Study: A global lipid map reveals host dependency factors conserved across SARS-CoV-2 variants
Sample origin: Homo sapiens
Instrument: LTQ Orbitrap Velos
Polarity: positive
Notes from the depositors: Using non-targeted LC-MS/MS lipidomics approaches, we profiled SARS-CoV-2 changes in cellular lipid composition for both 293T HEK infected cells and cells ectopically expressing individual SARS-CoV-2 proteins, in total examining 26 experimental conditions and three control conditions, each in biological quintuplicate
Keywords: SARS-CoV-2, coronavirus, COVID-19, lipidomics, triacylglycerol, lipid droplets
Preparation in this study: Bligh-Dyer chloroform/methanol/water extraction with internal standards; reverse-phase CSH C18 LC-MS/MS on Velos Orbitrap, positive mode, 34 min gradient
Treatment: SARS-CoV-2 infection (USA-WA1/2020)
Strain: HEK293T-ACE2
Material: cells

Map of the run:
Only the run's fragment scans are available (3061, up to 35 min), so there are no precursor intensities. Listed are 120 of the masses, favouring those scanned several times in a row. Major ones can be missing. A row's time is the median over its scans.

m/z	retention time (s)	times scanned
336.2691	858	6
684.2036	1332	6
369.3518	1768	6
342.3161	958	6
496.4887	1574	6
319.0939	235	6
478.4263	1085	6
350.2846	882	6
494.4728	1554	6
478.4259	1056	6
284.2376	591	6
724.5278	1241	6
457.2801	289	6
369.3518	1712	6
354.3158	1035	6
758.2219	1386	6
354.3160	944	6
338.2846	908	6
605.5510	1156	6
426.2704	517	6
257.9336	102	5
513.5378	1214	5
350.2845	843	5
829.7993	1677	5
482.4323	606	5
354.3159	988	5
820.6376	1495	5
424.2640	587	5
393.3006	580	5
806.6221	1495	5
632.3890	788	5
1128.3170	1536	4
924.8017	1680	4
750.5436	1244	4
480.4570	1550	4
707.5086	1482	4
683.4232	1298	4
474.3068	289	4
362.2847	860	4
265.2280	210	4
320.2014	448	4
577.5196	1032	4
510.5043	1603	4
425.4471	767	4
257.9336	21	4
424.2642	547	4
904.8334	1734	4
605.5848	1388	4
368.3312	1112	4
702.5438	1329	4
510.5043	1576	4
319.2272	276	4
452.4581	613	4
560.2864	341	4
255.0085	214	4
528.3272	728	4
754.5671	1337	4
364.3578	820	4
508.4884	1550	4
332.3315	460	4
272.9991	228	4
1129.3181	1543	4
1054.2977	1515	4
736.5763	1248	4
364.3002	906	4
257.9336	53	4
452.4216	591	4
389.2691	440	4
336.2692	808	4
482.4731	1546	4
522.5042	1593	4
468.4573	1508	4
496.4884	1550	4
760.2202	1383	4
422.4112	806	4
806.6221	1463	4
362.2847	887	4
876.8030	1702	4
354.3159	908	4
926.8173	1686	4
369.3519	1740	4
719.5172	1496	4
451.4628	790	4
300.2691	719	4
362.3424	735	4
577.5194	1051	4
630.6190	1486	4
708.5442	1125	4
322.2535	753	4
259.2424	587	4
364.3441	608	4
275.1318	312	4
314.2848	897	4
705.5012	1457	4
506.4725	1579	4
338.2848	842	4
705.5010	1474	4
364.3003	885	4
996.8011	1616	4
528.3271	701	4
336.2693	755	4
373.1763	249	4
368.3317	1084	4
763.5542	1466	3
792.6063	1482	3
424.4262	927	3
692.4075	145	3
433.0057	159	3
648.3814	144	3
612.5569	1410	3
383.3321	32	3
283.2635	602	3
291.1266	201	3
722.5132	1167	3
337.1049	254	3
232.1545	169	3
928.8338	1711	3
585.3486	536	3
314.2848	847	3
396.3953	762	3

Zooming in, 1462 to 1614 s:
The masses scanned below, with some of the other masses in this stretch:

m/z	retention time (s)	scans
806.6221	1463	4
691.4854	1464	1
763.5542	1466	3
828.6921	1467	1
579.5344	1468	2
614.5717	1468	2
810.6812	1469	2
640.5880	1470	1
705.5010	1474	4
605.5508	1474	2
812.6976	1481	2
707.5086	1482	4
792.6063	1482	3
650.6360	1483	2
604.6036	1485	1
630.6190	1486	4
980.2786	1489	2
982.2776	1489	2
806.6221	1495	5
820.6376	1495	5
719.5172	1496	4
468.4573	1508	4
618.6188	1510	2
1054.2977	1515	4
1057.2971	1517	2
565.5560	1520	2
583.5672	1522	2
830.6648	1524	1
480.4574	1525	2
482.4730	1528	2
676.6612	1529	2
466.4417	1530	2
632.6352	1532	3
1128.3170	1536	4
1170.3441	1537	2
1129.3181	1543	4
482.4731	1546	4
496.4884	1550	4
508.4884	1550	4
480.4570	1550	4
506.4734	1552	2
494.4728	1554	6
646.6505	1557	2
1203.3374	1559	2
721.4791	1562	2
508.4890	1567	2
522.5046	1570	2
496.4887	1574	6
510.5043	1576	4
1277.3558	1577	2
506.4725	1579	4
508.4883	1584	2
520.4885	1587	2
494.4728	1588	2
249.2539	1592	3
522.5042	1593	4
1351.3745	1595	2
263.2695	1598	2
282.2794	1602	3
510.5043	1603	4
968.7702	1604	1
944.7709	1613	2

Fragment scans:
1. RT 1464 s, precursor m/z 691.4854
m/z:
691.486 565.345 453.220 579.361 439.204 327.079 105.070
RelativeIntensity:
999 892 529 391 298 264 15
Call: Ranked ion formulas (unconfirmed): C44H68O4P+, score 0.21; C34H67N4O10+, score 0.08.

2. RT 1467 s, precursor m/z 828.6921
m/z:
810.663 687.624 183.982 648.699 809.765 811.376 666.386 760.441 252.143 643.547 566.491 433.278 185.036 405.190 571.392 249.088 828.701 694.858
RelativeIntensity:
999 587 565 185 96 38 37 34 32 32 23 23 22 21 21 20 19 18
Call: Best ion formula, uncertain: C48H94NO9+. This scan alone may not settle the call.

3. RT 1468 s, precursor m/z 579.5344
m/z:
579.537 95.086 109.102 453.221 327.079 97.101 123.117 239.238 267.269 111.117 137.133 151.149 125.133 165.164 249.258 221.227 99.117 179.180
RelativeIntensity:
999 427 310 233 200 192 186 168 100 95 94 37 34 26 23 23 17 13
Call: Best ion formula, uncertain: C37H71O4+.
Peak formulas, by exact mass: 579.537: C37H71O4+ precursor; 267.269: C18H35O+; 249.258: C18H33+; 239.238: C16H31O+; 221.227: C16H29+; 165.164: C12H21+; 151.149: C11H19+; 137.133: C10H17+; 125.133: C9H17+; 123.117: C9H15+; 111.117: C8H15+; 109.102: C8H13+; 97.101: C7H13+; 95.086: C7H11+

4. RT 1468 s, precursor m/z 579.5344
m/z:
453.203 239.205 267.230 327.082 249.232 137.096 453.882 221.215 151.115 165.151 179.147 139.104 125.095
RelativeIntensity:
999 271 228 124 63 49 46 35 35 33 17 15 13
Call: Composition C37H71O4+; not identified further. This scan alone may not settle the call. Some main peaks are unassigned, so the spectrum may be mixed.

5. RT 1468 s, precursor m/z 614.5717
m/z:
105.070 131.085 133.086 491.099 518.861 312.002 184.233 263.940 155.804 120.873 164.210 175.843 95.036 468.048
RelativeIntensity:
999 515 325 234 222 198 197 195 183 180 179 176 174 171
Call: Best ion formula, uncertain: C37H76NO5+. This scan alone may not settle the call.

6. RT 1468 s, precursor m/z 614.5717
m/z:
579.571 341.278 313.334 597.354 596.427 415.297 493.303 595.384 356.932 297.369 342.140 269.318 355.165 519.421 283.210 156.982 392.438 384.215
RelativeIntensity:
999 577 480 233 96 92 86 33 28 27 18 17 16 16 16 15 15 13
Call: Best ion formula, uncertain: C37H76NO5+. This scan alone may not settle the call. Some main peaks are unassigned, so the spectrum may be mixed.

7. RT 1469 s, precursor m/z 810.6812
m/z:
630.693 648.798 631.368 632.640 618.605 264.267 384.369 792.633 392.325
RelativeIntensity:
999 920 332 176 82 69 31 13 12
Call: Likely formula C48H93NO9 ([M+H-H2O]+, ion C48H92NO8+). Some main peaks are unassigned, so the spectrum may be mixed.

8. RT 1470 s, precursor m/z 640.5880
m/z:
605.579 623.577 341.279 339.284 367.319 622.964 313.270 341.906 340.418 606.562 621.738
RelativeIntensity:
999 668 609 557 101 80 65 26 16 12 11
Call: Best ion formula, uncertain: C39H78NO5+. Some main peaks are unassigned, so the spectrum may be mixed.

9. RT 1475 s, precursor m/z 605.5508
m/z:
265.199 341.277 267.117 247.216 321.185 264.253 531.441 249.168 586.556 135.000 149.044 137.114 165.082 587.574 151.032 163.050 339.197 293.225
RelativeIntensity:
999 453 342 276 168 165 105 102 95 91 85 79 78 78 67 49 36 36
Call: Composition C39H73O4+; not identified further. This scan alone may not settle the call. Some main peaks are unassigned, so the spectrum may be mixed.

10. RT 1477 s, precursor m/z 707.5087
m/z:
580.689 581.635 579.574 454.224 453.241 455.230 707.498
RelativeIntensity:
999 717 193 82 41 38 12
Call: Best ion formula, uncertain: C45H70O4P+. What was isolated is the M+2 isotope of that ion.

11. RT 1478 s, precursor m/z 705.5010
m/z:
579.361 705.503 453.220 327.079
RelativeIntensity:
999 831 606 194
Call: Best ion formula, uncertain: C45H70O4P+. This scan alone may not settle the call. Estimated probability 0.81.
Peak formulas, by exact mass: 705.503: C45H70O4P+ precursor; 579.361: C36H52O4P+ (C9H18 lost); 453.220: C27H34O4P+; 327.079: C18H16O4P+
Ranked candidates for C45H69O4P [M+H]+: tris(2-nonylphenyl) phosphate, CCCCCCCCCc1ccccc1OP(=O)(Oc1ccccc1CCCCCCCCC)Oc1ccccc1CCCCCCCCC (0.25); tris(4-nonylphenyl) phosphate, CCCCCCCCCc1ccc(OP(=O)(Oc2ccc(CCCCCCCCC)cc2)Oc2ccc(CCCCCCCCC)cc2)cc1 (0.03); something else (0.72)

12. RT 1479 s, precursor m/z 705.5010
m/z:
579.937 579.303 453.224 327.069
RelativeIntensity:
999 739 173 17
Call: Best ion formula, uncertain: C45H70O4P+. This scan alone may not settle the call. Some main peaks are unassigned, so the spectrum may be mixed.

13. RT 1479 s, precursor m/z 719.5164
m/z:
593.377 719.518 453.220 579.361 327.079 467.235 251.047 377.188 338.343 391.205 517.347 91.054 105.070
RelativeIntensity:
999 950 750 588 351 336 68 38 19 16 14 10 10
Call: Likely formula C46H71O4P ([M+H]+, ion C46H72O4P+). Estimated probability 0.72.
Peak formulas, by exact mass: 719.518: C46H72O4P+ precursor; 593.377: C37H54O4P+ (C9H18 lost); 579.361: C36H52O4P+ (C10H20 lost); 467.235: C28H36O4P+; 453.220: C27H34O4P+; 327.079: C18H16O4P+; 251.047: C12H12O4P+

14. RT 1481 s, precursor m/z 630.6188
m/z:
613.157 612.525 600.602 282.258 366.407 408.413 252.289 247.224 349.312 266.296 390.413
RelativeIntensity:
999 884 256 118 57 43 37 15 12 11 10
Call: Composition C42H80NO2+; not identified further. This scan alone may not settle the call. Some main peaks are unassigned, so the spectrum may be mixed.

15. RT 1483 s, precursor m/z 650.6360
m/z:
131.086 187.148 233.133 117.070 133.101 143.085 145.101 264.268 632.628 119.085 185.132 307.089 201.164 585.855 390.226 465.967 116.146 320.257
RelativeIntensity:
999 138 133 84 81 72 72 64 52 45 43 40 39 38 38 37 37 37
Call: Low-mass fragments fit 145.101 C11H13+, 133.101 C10H13+, 131.086 C10H11+, 117.070 C9H9+. Ranked ion formulas (unconfirmed): C44H80N3+, score 0.23.

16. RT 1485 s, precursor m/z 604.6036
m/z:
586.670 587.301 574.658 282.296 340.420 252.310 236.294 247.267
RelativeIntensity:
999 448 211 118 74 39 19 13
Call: Reads as inorganic or metal-containing ion. Estimated probability 0.80.

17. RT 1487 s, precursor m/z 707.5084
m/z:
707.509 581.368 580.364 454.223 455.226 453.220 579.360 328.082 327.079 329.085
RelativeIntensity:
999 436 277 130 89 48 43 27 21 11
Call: Best ion formula, uncertain: C45H70O4P+. What was isolated is the M+2 isotope of that ion.

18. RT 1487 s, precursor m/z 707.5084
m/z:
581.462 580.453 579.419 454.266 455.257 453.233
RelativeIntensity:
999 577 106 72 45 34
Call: Best ion formula, uncertain: C45H70O4P+. What was isolated is the M+2 isotope of that ion.

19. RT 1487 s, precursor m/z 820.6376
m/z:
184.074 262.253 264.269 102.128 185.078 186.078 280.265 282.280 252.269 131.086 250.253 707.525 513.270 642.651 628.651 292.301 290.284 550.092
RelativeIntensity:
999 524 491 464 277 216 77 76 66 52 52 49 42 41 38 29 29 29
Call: Low-mass fragments fit 131.086 C10H11+, 102.128 C6H16N+.

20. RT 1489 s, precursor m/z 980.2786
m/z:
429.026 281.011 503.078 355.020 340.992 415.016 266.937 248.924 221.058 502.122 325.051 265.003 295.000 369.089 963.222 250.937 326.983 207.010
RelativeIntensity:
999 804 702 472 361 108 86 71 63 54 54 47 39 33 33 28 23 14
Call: Reads as siloxane background ion. This scan alone may not settle the call. Estimated probability 0.93.

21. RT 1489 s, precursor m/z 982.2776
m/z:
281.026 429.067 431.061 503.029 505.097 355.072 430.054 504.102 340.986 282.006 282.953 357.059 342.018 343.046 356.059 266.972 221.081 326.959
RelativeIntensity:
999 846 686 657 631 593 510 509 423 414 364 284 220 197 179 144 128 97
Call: Reads as siloxane background ion. This scan alone may not settle the call. Estimated probability 0.93.

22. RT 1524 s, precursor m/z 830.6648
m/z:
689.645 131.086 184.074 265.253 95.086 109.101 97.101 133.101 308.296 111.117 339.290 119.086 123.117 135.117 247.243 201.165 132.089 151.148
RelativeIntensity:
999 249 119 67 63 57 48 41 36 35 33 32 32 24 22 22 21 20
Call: Composition C47H93NO8P+; not identified further. Estimated probability 0.99. Likely class: Glycerophospholipids.
Peak formulas, by exact mass: 689.645: C45H85O4+ (C2H8NO4P lost); 265.253: C18H33O+; 184.074: C5H15NO4P+; 133.101: C10H13+; 131.086: C10H11+; 109.101: C8H13+; 97.101: C7H13+; 95.086: C7H11+

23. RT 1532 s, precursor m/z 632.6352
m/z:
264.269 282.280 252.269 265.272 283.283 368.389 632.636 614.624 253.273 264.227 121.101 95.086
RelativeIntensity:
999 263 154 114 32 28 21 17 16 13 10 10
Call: Composition C42H82NO2+; not identified further. Estimated probability 1.00. Likely class: Sphingolipids.
Peak formulas, by exact mass: 632.636: C42H82NO2+ precursor; 282.280: C18H36NO+; 264.269: C18H34N+; 252.269: C17H34N+

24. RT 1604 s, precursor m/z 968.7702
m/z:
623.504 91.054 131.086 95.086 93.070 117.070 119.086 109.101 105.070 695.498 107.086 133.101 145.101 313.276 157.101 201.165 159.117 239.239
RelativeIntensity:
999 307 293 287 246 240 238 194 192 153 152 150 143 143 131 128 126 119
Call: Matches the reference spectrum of TG 60:12: C63H98O6, ion [M+NH4]+. (triacylglycerol).
Peak formulas, by exact mass: 623.504: C41H67O4+; 313.276: C22H35N+•; 201.165: C15H21+; 159.117: C12H15+; 157.101: C12H13+; 145.101: C11H13+; 133.101: C10H13+; 131.086: C10H11+; 119.086: C9H11+; 117.070: C9H9+; 109.101: C8H13+; 107.086: C8H11+; 105.070: C8H9+; 95.086: C7H11+; 93.070: C7H9+; 91.054: C7H7+

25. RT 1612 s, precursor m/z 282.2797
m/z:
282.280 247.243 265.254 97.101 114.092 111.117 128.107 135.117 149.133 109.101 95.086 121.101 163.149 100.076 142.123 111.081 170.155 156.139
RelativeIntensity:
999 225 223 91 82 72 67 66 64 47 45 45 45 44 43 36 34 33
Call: C18H35NO, seen as [M+H]+: FA 18:1 amide. Double-bond position and branching are not determined. Class: fatty acid amide.
Peak formulas, by exact mass: 282.280: C18H36NO+ precursor; 265.254: C18H33O+ (NH3 lost); 247.243: C18H31+ (H2O + NH3 lost); 170.155: C10H20NO+ (C8H16 lost); 156.139: C9H18NO+ (C9H18 lost); 149.133: C11H17+; 142.123: C8H16NO+ (C10H20 lost); 135.117: C10H15+; 128.107: C7H14NO+ (C11H22 lost); 121.101: C9H13+; 114.092: C6H12NO+ (C12H24 lost); 111.117: C8H15+ (C10H21NO lost); 111.081: C7H11O+ (C11H25N lost); 109.101: C8H13+ (C10H23NO lost); 100.076: C5H10NO+ (C13H26 lost); 97.101: C7H13+ (C11H23NO lost); 95.086: C7H11+ (C11H25NO lost)

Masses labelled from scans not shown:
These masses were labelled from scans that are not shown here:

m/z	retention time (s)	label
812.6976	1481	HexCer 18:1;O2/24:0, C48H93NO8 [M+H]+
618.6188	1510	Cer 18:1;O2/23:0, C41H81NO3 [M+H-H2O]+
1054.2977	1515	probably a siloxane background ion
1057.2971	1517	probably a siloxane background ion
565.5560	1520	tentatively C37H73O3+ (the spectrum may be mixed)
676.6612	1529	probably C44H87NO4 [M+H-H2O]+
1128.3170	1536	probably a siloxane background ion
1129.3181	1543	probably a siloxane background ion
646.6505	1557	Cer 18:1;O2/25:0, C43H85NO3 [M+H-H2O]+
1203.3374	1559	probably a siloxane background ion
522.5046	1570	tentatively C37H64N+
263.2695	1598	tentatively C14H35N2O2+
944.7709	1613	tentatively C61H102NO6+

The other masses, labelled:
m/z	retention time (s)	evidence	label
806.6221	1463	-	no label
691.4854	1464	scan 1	no label
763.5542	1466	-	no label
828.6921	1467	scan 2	tentatively C48H94NO9+
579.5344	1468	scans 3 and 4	tentatively C37H71O4+
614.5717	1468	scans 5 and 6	tentatively C37H76NO5+
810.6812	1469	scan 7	probably C48H93NO9 [M+H-H2O]+ (the spectrum may be mixed)
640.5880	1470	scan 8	tentatively C39H78NO5+ (the spectrum may be mixed)
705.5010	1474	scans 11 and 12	tentatively C45H70O4P+
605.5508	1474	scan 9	probably C39H73O4+ (the spectrum may be mixed)
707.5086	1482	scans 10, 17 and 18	perhaps an isotope peak of C45H70O4P+
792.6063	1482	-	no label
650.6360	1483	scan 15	no label
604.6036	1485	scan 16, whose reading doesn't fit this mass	no label
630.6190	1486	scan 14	probably C42H80NO2+ (the spectrum may be mixed)
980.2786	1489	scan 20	probably a siloxane background ion
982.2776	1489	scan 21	probably a siloxane background ion
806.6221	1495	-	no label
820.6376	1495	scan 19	no label
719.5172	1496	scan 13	probably C46H71O4P [M+H]+
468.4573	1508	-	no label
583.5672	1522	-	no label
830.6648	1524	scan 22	C47H93NO8P+
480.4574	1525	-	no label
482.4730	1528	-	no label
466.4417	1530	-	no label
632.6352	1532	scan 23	C42H82NO2+
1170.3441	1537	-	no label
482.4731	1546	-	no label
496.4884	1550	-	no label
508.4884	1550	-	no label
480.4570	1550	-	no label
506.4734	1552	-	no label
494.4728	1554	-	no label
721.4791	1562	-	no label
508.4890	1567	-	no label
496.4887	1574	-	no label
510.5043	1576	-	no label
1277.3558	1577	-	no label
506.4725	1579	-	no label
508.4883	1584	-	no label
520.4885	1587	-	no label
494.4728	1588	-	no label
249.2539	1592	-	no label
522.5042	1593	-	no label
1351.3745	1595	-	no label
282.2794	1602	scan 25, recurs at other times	putatively FA 18:1 amide, C18H35NO [M+H]+, usually a lab contaminant (perhaps background, or a peak's tail)
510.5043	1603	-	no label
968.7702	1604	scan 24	putatively TG 60:12, C63H98O6 [M+NH4]+